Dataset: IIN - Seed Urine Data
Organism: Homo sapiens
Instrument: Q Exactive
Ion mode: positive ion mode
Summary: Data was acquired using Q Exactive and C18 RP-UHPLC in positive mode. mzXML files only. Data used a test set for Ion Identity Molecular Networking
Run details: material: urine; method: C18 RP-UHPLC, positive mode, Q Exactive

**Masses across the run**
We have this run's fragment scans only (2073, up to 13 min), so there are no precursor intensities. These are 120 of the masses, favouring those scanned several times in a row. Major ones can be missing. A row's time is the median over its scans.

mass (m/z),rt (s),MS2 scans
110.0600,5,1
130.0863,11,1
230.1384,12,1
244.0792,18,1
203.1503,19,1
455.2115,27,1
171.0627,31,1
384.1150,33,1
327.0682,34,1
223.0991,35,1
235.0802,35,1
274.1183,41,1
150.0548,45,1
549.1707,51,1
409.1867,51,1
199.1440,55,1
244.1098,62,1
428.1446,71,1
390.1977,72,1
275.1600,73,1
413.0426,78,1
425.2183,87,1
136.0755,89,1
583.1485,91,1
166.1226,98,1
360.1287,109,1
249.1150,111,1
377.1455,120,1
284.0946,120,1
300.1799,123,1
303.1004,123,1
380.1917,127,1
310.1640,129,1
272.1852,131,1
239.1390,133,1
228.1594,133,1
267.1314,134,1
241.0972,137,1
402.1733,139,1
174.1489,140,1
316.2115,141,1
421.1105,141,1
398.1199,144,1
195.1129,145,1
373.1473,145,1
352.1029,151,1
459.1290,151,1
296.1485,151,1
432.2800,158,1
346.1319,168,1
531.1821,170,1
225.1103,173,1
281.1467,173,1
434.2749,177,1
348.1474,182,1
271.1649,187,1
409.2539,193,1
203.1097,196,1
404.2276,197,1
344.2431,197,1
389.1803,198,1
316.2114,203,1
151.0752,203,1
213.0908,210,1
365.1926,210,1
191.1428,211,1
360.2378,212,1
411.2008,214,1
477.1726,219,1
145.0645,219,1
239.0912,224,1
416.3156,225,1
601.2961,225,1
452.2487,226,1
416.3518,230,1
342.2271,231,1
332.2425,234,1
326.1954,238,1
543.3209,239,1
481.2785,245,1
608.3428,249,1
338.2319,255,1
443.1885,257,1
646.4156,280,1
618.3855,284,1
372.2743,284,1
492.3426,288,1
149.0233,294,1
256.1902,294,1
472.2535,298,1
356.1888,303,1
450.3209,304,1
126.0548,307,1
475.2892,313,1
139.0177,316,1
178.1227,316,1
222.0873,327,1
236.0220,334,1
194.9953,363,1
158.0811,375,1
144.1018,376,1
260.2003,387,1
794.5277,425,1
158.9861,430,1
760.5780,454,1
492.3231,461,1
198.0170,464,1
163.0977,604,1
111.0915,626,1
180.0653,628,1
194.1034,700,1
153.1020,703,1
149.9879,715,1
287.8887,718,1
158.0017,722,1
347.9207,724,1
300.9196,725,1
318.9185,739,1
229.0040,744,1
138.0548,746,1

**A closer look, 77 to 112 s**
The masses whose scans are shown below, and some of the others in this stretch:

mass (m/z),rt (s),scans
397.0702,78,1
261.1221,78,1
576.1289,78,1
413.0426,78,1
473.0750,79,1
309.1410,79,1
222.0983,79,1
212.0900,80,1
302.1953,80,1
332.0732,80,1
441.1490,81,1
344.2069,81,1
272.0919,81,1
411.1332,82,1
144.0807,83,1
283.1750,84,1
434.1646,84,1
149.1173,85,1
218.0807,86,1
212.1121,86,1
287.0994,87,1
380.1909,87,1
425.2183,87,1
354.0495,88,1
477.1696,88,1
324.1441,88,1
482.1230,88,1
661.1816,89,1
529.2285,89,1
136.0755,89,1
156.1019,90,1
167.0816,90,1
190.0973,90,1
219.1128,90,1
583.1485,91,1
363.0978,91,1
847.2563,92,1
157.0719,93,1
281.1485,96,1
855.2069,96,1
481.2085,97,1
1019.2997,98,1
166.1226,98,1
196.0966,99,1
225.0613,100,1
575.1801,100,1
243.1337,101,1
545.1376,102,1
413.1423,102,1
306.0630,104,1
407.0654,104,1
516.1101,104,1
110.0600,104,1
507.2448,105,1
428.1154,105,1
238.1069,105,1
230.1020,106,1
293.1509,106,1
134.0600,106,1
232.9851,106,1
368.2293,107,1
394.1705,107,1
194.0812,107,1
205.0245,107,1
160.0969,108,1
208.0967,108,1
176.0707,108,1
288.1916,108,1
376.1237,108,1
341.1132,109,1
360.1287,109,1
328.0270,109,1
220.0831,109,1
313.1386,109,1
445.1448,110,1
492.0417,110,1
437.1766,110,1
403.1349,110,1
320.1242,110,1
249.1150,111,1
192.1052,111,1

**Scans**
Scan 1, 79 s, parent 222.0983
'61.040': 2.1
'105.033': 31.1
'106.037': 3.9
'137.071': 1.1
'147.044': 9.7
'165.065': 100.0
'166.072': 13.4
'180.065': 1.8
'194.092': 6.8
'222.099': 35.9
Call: The ion is C9H12N5O2+. (p = 0.93). Likely class: Pteridines and derivatives.
Fragment ions:
165.065 C6H7N5O+•
166.072 C6H8N5O+
222.099 C9H12N5O2+ precursor

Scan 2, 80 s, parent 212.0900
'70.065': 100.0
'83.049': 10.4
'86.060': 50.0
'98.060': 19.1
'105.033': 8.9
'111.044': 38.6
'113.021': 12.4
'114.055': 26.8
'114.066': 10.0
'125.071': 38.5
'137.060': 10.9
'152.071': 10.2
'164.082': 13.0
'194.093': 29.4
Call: Small ions: 152.071 C8H10NO2+, 114.055 C5H8NO2+, 111.044 C6H7O2+, 98.060 C5H8NO+, 86.060 C4H8NO+, 83.049 C5H7O+, 70.065 C4H8N+. Commonly read as 70.065 (proline immonium), though other structures fit.

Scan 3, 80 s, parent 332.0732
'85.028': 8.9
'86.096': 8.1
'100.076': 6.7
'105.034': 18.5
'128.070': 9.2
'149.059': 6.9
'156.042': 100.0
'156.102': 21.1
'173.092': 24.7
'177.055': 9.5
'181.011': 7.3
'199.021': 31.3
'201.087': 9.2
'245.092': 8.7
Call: Tentative composition C14H15NNaO7+. This ion alone may not settle the call. (p = 0.52).
Fragment ions:
85.028 C4H5O2+
100.076 C5H10NO+
105.034 C7H5O+
128.070 C6H10NO2+
149.059 C9H9O2+
156.042 C8H7NNaO+
177.055 C10H9O3+
181.011 C6H6NaO5+
199.021 C6H8NaO6+

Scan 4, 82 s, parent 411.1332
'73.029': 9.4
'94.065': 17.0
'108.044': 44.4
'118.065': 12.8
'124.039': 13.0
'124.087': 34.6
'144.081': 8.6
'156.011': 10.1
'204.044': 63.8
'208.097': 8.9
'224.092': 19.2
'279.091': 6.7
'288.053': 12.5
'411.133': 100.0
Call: Likely formula C17H22N4O6S ([M+H]+, ion C17H23N4O6S+). (p = 0.96). Likely class: Benzene and substituted derivatives.
Fragment ions:
73.029 C3H5O2+
94.065 C6H8N+
108.044 C6H6NO+
118.065 C8H8N+
124.039 C6H6NO2+
124.087 C6H10N3+
144.081 C10H10N+
156.011 C6H6NO2S+
208.097 C11H14NO3+
224.092 C11H14NO4+
279.091 C12H15N4O2S+
288.053 C11H14NO6S+
411.133 C17H23N4O6S+ precursor
Ranked candidates for C17H22N4O6S [M+H]+:
Cc1cc(C)nc(NS(=O)(=O)c2ccc(NC3OCC(O)C(O)C3O)cc2)n1 (in silico), p=0.22
none of these, p=0.78

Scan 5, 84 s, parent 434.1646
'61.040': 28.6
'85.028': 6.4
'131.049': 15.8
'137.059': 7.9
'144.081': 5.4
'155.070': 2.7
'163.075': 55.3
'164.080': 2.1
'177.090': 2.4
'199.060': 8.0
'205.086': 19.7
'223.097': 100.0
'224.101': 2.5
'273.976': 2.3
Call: Likely formula C18H24O11 ([M+NH4]+, ion C18H28NO11+). (p = 0.98).
Fragment ions:
85.028 C4H5O2+
131.049 C9H7O+
137.059 C8H9O2+
163.075 C10H11O2+
199.060 C9H11O5+
205.086 C12H13O3+
223.097 C12H15O4+

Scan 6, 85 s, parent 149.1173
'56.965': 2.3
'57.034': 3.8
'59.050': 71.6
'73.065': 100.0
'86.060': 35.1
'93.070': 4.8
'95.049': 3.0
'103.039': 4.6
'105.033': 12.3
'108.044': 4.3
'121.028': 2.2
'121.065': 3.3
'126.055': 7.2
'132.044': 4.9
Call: Likely formula C7H16O3 ([M+H]+, ion C7H17O3+). (p = 0.98). Likely class: Organooxygen compounds.
Fragment ions:
59.050 C3H7O+
73.065 C4H9O+

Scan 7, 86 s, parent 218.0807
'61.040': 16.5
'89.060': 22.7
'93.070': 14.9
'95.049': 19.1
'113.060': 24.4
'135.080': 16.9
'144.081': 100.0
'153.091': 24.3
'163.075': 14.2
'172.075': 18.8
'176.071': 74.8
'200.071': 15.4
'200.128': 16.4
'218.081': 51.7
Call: Likely formula C12H11NO3 ([M+H]+, ion C12H12NO3+). (p = 0.87). Likely class: Indoles and derivatives.
Fragment ions:
93.070 C7H9+
95.049 C6H7O+
113.060 C6H9O2+
135.080 C9H11O+
144.081 C10H10N+
163.075 C10H11O2+
172.075 C11H10NO+
176.071 C10H10NO2+
200.071 C12H10NO2+
218.081 C12H12NO3+ precursor

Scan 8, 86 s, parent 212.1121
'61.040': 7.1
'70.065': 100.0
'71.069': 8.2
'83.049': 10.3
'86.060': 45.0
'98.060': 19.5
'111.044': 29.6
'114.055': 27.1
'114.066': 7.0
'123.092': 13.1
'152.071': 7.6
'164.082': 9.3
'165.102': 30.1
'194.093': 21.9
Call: Small ions: 114.066 C4H8N3O+, 98.060 C5H8NO+, 86.060 C4H8NO+, 83.049 C5H7O+, 70.065 C4H8N+. Commonly read as 70.065 (proline immonium), though other structures fit.

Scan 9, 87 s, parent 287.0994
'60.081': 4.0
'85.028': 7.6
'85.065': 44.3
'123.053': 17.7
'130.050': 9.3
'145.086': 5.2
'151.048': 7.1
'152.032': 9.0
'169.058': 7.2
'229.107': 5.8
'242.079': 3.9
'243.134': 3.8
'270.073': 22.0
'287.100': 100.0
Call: [M+Na]+ of C13H16N2O4; best candidate, uncertain: Phenylacetylglutamine, NC(=O)CCC(NC(=O)Cc1ccccc1)C(=O)O. (p = 0.65).
Fragment ions:
60.081 C3H10N+
85.028 C4H5O2+
85.065 C5H9O+
123.053 C4H8N2NaO+
130.050 C5H8NO3+
145.086 C7H13O3+
151.048 C5H8N2NaO2+
152.032 C5H7NNaO3+
169.058 C5H10N2NaO3+
229.107 C12H16NNaO2+•
242.079 C12H13NNaO3+
270.073 C13H13NNaO4+
287.100 C13H16N2NaO4+ precursor
Ranked candidates for C13H16N2O4 [M+Na]+:
Phenylacetylglutamine, NC(=O)CCC(NC(=O)Cc1ccccc1)C(=O)O, p=0.65
none of these, p=0.35

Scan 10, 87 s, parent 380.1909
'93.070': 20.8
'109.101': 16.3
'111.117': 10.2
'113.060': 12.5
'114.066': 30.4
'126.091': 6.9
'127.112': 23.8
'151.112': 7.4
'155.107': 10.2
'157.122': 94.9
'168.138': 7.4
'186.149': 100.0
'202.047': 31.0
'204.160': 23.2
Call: Likely formula C16H29NO9 ([M+H]+, ion C16H30NO9+). (p = 0.78).
Fragment ions:
93.070 C7H9+
109.101 C8H13+
111.117 C8H15+
113.060 C6H9O2+
126.091 C7H12NO+
127.112 C8H15O+
151.112 C10H15O+
155.107 C9H15O2+
157.122 C9H17O2+
168.138 C10H18NO+
186.149 C10H20NO2+
202.047 C8H10O6+•
204.160 C10H22NO3+

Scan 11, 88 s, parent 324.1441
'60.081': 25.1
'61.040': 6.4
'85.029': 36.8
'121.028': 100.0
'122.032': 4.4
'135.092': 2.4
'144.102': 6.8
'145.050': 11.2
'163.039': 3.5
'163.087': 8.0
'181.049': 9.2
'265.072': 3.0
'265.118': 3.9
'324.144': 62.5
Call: Tentative composition C16H22NO6+. (p = 0.88).
Fragment ions:
60.081 C3H10N+
85.029 C4H5O2+
121.028 C7H5O2+
144.102 C7H14NO2+
145.050 C6H9O4+
181.049 C9H9O4+
324.144 C16H22NO6+ precursor

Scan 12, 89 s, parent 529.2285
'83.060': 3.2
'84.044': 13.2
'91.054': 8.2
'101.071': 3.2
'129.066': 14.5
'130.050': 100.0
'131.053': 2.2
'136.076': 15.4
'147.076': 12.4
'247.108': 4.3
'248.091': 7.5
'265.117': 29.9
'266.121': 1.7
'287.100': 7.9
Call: Comes out with scan 9, and the two masses fit one molecule, C13H16N2O4, as [M+Na]+ there and [2M+H]+ here. So this ion is probably C26H33N4O8+.
Fragment ions:
84.044 C4H6NO+
91.054 C7H7+
129.066 C5H9N2O2+
130.050 C5H8NO3+
136.076 C8H10NO+
147.076 C5H11N2O3+
247.108 C13H15N2O3+
248.091 C13H14NO4+
265.117 C13H17N2O4+

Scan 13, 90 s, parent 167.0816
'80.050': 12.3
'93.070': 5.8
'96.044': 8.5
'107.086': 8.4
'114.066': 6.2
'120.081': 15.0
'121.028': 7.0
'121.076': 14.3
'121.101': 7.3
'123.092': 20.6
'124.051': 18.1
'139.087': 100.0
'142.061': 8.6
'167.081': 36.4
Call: Likely formula C8H10N2O2 ([M+H]+, ion C8H11N2O2+). (p = 0.96).
Fragment ions:
80.050 C5H6N+
93.070 C7H9+
96.044 C5H6NO+
121.028 C7H5O2+
121.076 C7H9N2+
123.092 C7H11N2+
139.087 C7H11N2O+
167.081 C8H11N2O2+ precursor

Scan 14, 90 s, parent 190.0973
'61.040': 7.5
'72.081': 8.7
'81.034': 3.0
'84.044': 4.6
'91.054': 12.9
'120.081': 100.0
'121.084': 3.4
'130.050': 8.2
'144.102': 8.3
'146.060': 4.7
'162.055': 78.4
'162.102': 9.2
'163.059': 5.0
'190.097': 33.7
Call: The ion is C10H12N3O+. (p = 1.00).
Fragment ions:
84.044 C4H6NO+
91.054 C7H7+
120.081 C8H10N+
146.060 C9H8NO+
162.102 C9H12N3+
190.097 C10H12N3O+ precursor

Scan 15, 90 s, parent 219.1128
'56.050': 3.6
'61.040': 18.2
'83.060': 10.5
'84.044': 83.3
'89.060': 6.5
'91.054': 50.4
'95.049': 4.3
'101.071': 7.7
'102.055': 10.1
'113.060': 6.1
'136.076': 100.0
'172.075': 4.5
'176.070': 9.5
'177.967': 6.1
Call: The ion is C12H15N2O2+. (p = 0.99).
Fragment ions:
83.060 C4H7N2+
84.044 C4H6NO+
91.054 C7H7+
95.049 C6H7O+
101.071 C4H9N2O+
102.055 C4H8NO2+
113.060 C6H9O2+
136.076 C8H10NO+
172.075 C11H10NO+
176.070 C10H10NO2+

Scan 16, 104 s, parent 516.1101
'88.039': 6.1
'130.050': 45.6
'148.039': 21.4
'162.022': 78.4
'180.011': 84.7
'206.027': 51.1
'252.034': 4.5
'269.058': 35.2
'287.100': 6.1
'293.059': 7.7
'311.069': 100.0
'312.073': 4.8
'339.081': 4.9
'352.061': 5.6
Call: Small ions: 130.050 C5H8NO3+, 88.039 C3H6NO2+. Ranked ion formulas (unconfirmed): C20H26N3O9S2+ 0.19.

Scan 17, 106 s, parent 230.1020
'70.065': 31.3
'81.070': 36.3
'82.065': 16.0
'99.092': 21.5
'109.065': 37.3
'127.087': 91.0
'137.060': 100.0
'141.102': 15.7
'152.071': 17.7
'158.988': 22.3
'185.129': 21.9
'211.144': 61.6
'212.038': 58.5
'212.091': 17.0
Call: Tentatively the lipid FA 8:2;O2 amide of glycine (C10H15NO5, [M+H]+).

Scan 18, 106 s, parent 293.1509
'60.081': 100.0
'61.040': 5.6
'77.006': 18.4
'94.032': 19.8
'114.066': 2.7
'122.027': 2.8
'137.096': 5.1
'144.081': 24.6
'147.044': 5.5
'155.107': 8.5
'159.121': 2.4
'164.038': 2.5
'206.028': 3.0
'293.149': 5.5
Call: Likely formula C15H20N2O4 ([M+H]+, ion C15H21N2O4+). A better scan would help confirm this. (p = 0.79).
Fragment ions:
60.081 C3H10N+
137.096 C9H13O+
144.081 C10H10N+
147.044 C9H7O2+
155.107 C9H15O2+
293.149 C15H21N2O4+ precursor

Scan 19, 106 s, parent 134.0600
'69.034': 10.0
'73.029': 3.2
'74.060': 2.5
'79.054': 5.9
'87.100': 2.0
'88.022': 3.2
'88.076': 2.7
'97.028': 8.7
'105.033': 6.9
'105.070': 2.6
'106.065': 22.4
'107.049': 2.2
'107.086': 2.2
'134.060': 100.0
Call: Likely formula C8H7NO ([M+H]+, ion C8H8NO+). (p = 0.80).
Fragment ions:
69.034 C4H5O+
79.054 C6H7+
105.033 C7H5O+
106.065 C7H8N+
107.049 C7H7O+
134.060 C8H8NO+ precursor
Ranked candidates for C8H7NO [M+H]+:
2-Oxindole, O=C1Cc2ccccc2N1, p=0.19
3-hydroxyindole, Oc1c[nH]c2ccccc12, p=0.13
Mandelonitrile, N#CC(O)c1ccccc1, p=0.07
5-hydroxyindole, Oc1ccc2[nH]ccc2c1, p=0.03
none of these, p=0.58

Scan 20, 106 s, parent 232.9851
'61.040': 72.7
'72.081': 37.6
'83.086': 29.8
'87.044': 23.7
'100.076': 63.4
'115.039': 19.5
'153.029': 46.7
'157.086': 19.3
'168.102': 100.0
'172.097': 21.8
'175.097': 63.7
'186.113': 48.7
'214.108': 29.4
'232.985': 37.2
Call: Losses from the precursor: SO3 to 153.029. Small ions: 153.029 C6H5N2O3+.

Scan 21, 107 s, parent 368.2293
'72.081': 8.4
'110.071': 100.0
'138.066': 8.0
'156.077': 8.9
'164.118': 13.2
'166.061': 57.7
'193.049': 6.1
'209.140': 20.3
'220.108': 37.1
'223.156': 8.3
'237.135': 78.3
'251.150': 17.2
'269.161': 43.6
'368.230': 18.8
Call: [M+H]+ of C17H29N5O4; a weak lead is CC(C)CC(NC(=O)C(Cc1cnc[nH]1)NC(=O)C(N)C(C)C)C(=O)O or something close to it. (p = 0.52). Likely class: Polypeptides.
Fragment ions:
72.081 C4H10N+
110.071 C5H8N3+
138.066 C6H8N3O+
156.077 C6H10N3O2+
164.118 C9H14N3+
166.061 C7H8N3O2+
193.049 C10H9O4+
209.140 C10H17N4O+
220.108 C11H14N3O2+
223.156 C11H19N4O+
237.135 C11H17N4O2+
251.150 C12H19N4O2+
269.161 C12H21N4O3+
368.230 C17H30N5O4+ precursor
Ranked candidates for C17H29N5O4 [M+H]+:
CCC(C)C(NC(=O)C(Cc1cnc[nH]1)NC(=O)C(N)C(C)C)C(=O)O, p=0.12
CC(C)CC(NC(=O)C(Cc1cnc[nH]1)NC(=O)C(N)C(C)C)C(=O)O, p=0.12
none of these, p=0.76

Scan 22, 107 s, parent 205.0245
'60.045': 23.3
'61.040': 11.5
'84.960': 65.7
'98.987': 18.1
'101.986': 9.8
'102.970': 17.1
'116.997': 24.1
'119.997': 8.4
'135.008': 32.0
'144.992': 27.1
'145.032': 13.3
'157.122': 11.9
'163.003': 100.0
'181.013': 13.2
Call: Probably not a sample metabolite as such: calcium adduct ion, CaC3H9N4O4+. (p = 0.82)

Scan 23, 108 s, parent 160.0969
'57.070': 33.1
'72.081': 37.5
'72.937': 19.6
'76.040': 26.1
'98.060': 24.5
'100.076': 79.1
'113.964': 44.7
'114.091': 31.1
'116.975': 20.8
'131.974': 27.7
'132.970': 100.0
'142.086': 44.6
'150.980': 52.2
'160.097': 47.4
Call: Likely formula C7H13NO3 ([M+H]+, ion C7H14NO3+).

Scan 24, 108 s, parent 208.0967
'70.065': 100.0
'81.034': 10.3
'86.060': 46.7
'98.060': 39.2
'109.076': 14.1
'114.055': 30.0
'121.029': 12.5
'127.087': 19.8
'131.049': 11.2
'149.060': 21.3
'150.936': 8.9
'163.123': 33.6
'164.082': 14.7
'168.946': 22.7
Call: Tentative composition C11H14NO3+. (p = 0.78).
Fragment ions:
70.065 C4H8N+
81.034 C5H5O+
86.060 C4H8NO+
98.060 C5H8NO+
114.055 C5H8NO2+
121.029 C7H5O2+
131.049 C9H7O+
149.060 C9H9O2+
164.082 C10H12O2+•

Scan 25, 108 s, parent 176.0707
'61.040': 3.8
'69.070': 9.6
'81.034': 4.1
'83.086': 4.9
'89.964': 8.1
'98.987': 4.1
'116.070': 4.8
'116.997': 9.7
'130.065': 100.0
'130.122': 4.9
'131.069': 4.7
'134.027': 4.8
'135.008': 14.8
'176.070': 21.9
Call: Likely formula C10H9NO2 ([M+H]+, ion C10H10NO2+). (p = 0.91).
Fragment ions:
81.034 C5H5O+
130.065 C9H8N+
176.070 C10H10NO2+ precursor
Ranked candidates for C10H9NO2 [M+H]+:
Indole-3-acetic acid, O=C(O)Cc1c[nH]c2ccccc12, p=0.10
none of these, p=0.90

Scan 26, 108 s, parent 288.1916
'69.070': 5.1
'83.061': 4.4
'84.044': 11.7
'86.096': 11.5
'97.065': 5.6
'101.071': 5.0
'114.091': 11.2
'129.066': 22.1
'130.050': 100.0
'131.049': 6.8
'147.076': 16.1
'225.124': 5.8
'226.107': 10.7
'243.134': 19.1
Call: Likely the lipid FA 8:1 amide of glutamine (C13H22N2O4, [M+NH4]+). (p = 0.80).
Fragment ions:
69.070 C5H9+
83.061 C4H7N2+
84.044 C4H6NO+
86.096 C5H12N+
97.065 C6H9O+
101.071 C4H9N2O+
114.091 C6H12NO+
129.066 C5H9N2O2+
130.050 C5H8NO3+
131.049 C9H7O+
147.076 C5H11N2O3+
225.124 C11H17N2O3+
243.134 C11H19N2O4+

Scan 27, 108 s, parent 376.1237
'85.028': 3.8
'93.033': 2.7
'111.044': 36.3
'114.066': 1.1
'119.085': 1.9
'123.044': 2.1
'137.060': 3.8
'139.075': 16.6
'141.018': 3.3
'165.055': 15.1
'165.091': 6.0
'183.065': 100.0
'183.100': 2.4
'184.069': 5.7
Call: Likely formula C15H18O10 ([M+NH4]+, ion C15H22NO10+). (p = 0.99).
Fragment ions:
111.044 C6H7O2+
139.075 C8H11O2+
165.055 C9H9O3+
165.091 C10H13O2+
183.065 C9H11O4+

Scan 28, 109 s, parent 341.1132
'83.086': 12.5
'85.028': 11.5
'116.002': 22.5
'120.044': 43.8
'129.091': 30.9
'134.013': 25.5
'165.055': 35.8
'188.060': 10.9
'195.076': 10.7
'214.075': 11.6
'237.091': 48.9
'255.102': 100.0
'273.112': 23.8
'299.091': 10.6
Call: Small ions: 129.091 C7H13O2+, 85.028 C4H5O2+, 83.086 C6H11+.

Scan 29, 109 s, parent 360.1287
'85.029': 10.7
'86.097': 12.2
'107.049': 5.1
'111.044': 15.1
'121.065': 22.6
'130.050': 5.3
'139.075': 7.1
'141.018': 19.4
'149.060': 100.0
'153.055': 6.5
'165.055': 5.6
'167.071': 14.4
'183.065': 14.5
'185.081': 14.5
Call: The ion is C15H22NO9+. (p = 0.98). Likely class: Organooxygen compounds.
Fragment ions:
85.029 C4H5O2+
107.049 C7H7O+
111.044 C6H7O2+
121.065 C8H9O+
139.075 C8H11O2+
141.018 C6H5O4+
149.060 C9H9O2+
153.055 C8H9O3+
165.055 C9H9O3+
167.071 C9H11O3+
183.065 C9H11O4+
185.081 C9H13O4+

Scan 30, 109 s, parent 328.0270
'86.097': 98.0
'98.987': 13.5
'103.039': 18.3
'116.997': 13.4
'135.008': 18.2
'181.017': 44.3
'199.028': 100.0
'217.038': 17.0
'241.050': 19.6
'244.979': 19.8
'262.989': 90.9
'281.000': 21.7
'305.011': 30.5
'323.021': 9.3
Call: Reads as metal adduct ion. (p = 0.59)

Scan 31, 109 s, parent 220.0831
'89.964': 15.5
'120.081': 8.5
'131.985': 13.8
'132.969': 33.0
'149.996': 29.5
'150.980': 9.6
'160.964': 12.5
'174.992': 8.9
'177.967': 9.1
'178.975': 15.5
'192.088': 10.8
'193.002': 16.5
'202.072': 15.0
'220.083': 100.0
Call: Tentative composition C9H10N5O2+. The call may need more than this one scan. Some main peaks are unassigned, so the spectrum may be mixed.

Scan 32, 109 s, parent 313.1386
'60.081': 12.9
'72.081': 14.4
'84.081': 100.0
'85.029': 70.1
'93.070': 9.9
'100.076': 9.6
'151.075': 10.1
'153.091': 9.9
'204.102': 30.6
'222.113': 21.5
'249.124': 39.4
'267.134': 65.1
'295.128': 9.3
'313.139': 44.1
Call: Tentative composition C14H21N2O6+. A better scan would help confirm this. (p = 0.75).
Fragment ions:
60.081 C3H10N+
72.081 C4H10N+
84.081 C5H10N+
85.029 C4H5O2+
93.070 C7H9+
100.076 C5H10NO+
151.075 C9H11O2+
153.091 C9H13O2+
204.102 C12H14NO2+
222.113 C12H16NO3+
249.124 C13H17N2O3+
267.134 C13H19N2O4+
295.128 C14H19N2O5+
313.139 C14H21N2O6+ precursor

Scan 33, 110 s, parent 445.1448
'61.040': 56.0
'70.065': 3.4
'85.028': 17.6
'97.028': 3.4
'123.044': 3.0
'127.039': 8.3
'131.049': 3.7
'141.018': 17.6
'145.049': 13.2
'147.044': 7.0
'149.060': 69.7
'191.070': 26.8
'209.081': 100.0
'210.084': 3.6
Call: Ranked ion formulas (unconfirmed): C18H25N2O11+ 0.84. If right, neutral C18H24N2O11, [M+H]+. If C18H25N2O11+: fragments: 209.081 C11H13O4+, 191.070 C11H11O3+, 149.060 C9H9O2+, 147.044 C9H7O2+, 145.049 C6H9O4+, 141.018 C6H5O4+, 127.039 C6H7O3+, 85.028 C4H5O2+.

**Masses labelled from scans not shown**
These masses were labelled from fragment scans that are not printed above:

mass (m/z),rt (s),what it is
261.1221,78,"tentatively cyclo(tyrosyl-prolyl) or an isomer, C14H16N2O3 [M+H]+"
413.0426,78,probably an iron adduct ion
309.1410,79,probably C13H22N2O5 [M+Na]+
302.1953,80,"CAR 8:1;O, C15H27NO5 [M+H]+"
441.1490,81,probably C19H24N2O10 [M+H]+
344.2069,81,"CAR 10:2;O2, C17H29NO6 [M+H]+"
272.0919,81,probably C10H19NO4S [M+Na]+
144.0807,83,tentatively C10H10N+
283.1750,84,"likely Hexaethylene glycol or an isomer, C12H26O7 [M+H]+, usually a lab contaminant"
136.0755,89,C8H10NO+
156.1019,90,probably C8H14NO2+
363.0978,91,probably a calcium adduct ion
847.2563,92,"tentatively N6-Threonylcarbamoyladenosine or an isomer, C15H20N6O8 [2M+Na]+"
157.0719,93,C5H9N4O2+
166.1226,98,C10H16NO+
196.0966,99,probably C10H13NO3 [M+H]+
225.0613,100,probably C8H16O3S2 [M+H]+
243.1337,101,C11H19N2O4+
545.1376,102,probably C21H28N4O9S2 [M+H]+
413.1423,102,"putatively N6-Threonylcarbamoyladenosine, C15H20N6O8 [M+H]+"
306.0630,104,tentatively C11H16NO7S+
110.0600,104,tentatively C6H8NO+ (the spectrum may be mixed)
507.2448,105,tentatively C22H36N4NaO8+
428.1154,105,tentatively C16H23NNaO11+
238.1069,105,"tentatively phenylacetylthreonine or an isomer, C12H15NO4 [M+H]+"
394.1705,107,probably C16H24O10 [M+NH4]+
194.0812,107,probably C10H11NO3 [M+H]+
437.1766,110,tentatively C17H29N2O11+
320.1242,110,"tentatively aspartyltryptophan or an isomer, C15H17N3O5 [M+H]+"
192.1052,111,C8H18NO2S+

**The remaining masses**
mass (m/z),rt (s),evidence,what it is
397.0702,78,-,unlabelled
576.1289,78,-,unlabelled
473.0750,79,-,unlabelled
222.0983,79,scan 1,C9H12N5O2+
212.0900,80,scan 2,unlabelled
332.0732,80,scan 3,tentatively C14H15NNaO7+
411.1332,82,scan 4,probably C17H22N4O6S [M+H]+
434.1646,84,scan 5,probably C18H24O11 [M+NH4]+
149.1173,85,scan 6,probably C7H16O3 [M+H]+
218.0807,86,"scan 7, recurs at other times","probably C12H11NO3 [M+H]+ (perhaps background, or a peak's tail)"
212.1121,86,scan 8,unlabelled
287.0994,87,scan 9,"tentatively Phenylacetylglutamine, C13H16N2O4 [M+Na]+"
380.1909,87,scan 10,probably C16H29NO9 [M+H]+
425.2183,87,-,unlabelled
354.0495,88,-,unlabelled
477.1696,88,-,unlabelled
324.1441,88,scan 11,tentatively C16H22NO6+
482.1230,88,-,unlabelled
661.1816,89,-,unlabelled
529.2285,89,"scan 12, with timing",probably [2M+H]+ of the molecule that gives 287.0994 (tentatively Phenylacetylglutamine)
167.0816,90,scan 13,probably C8H10N2O2 [M+H]+
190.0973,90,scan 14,C10H12N3O+
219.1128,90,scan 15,C12H15N2O2+
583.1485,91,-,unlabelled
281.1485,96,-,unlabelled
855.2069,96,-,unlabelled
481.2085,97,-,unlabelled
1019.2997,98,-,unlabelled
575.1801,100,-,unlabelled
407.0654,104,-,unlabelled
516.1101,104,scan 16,unlabelled
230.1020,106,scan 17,"tentatively FA 8:2;O2 amide of glycine, C10H15NO5 [M+H]+"
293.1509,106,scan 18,probably C15H20N2O4 [M+H]+
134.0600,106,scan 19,probably C8H7NO [M+H]+
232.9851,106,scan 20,unlabelled
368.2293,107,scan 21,"tentatively CC(C)CC(NC(=O)C(Cc1cnc[nH]1)NC(=O)C(N)C(C)C)C(=O)O or an isomer, C17H29N5O4 [M+H]+"
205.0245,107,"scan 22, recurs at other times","probably a calcium adduct ion (perhaps background, or a peak's tail)"
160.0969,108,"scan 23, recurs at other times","probably C7H13NO3 [M+H]+ (perhaps background, or a peak's tail)"
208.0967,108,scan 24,tentatively C11H14NO3+
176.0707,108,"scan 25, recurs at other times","probably C10H9NO2 [M+H]+ (perhaps background, or a peak's tail)"
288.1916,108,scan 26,"likely FA 8:1 amide of glutamine, C13H22N2O4 [M+NH4]+"
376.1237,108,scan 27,probably C15H18O10 [M+NH4]+
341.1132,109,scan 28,unlabelled
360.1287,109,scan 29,C15H22NO9+
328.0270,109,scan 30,probably a metal adduct ion
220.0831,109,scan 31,tentatively C9H10N5O2+ (the spectrum may be mixed)
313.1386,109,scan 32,tentatively C14H21N2O6+
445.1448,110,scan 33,unlabelled
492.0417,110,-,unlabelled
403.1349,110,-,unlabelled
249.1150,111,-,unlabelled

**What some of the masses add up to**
- At 87 s, 2 masses probably come from one molecule, tentatively Phenylacetylglutamine (C13H16N2O4): 287.0994 [M+Na]+ and 529.2285 [2M+H]+.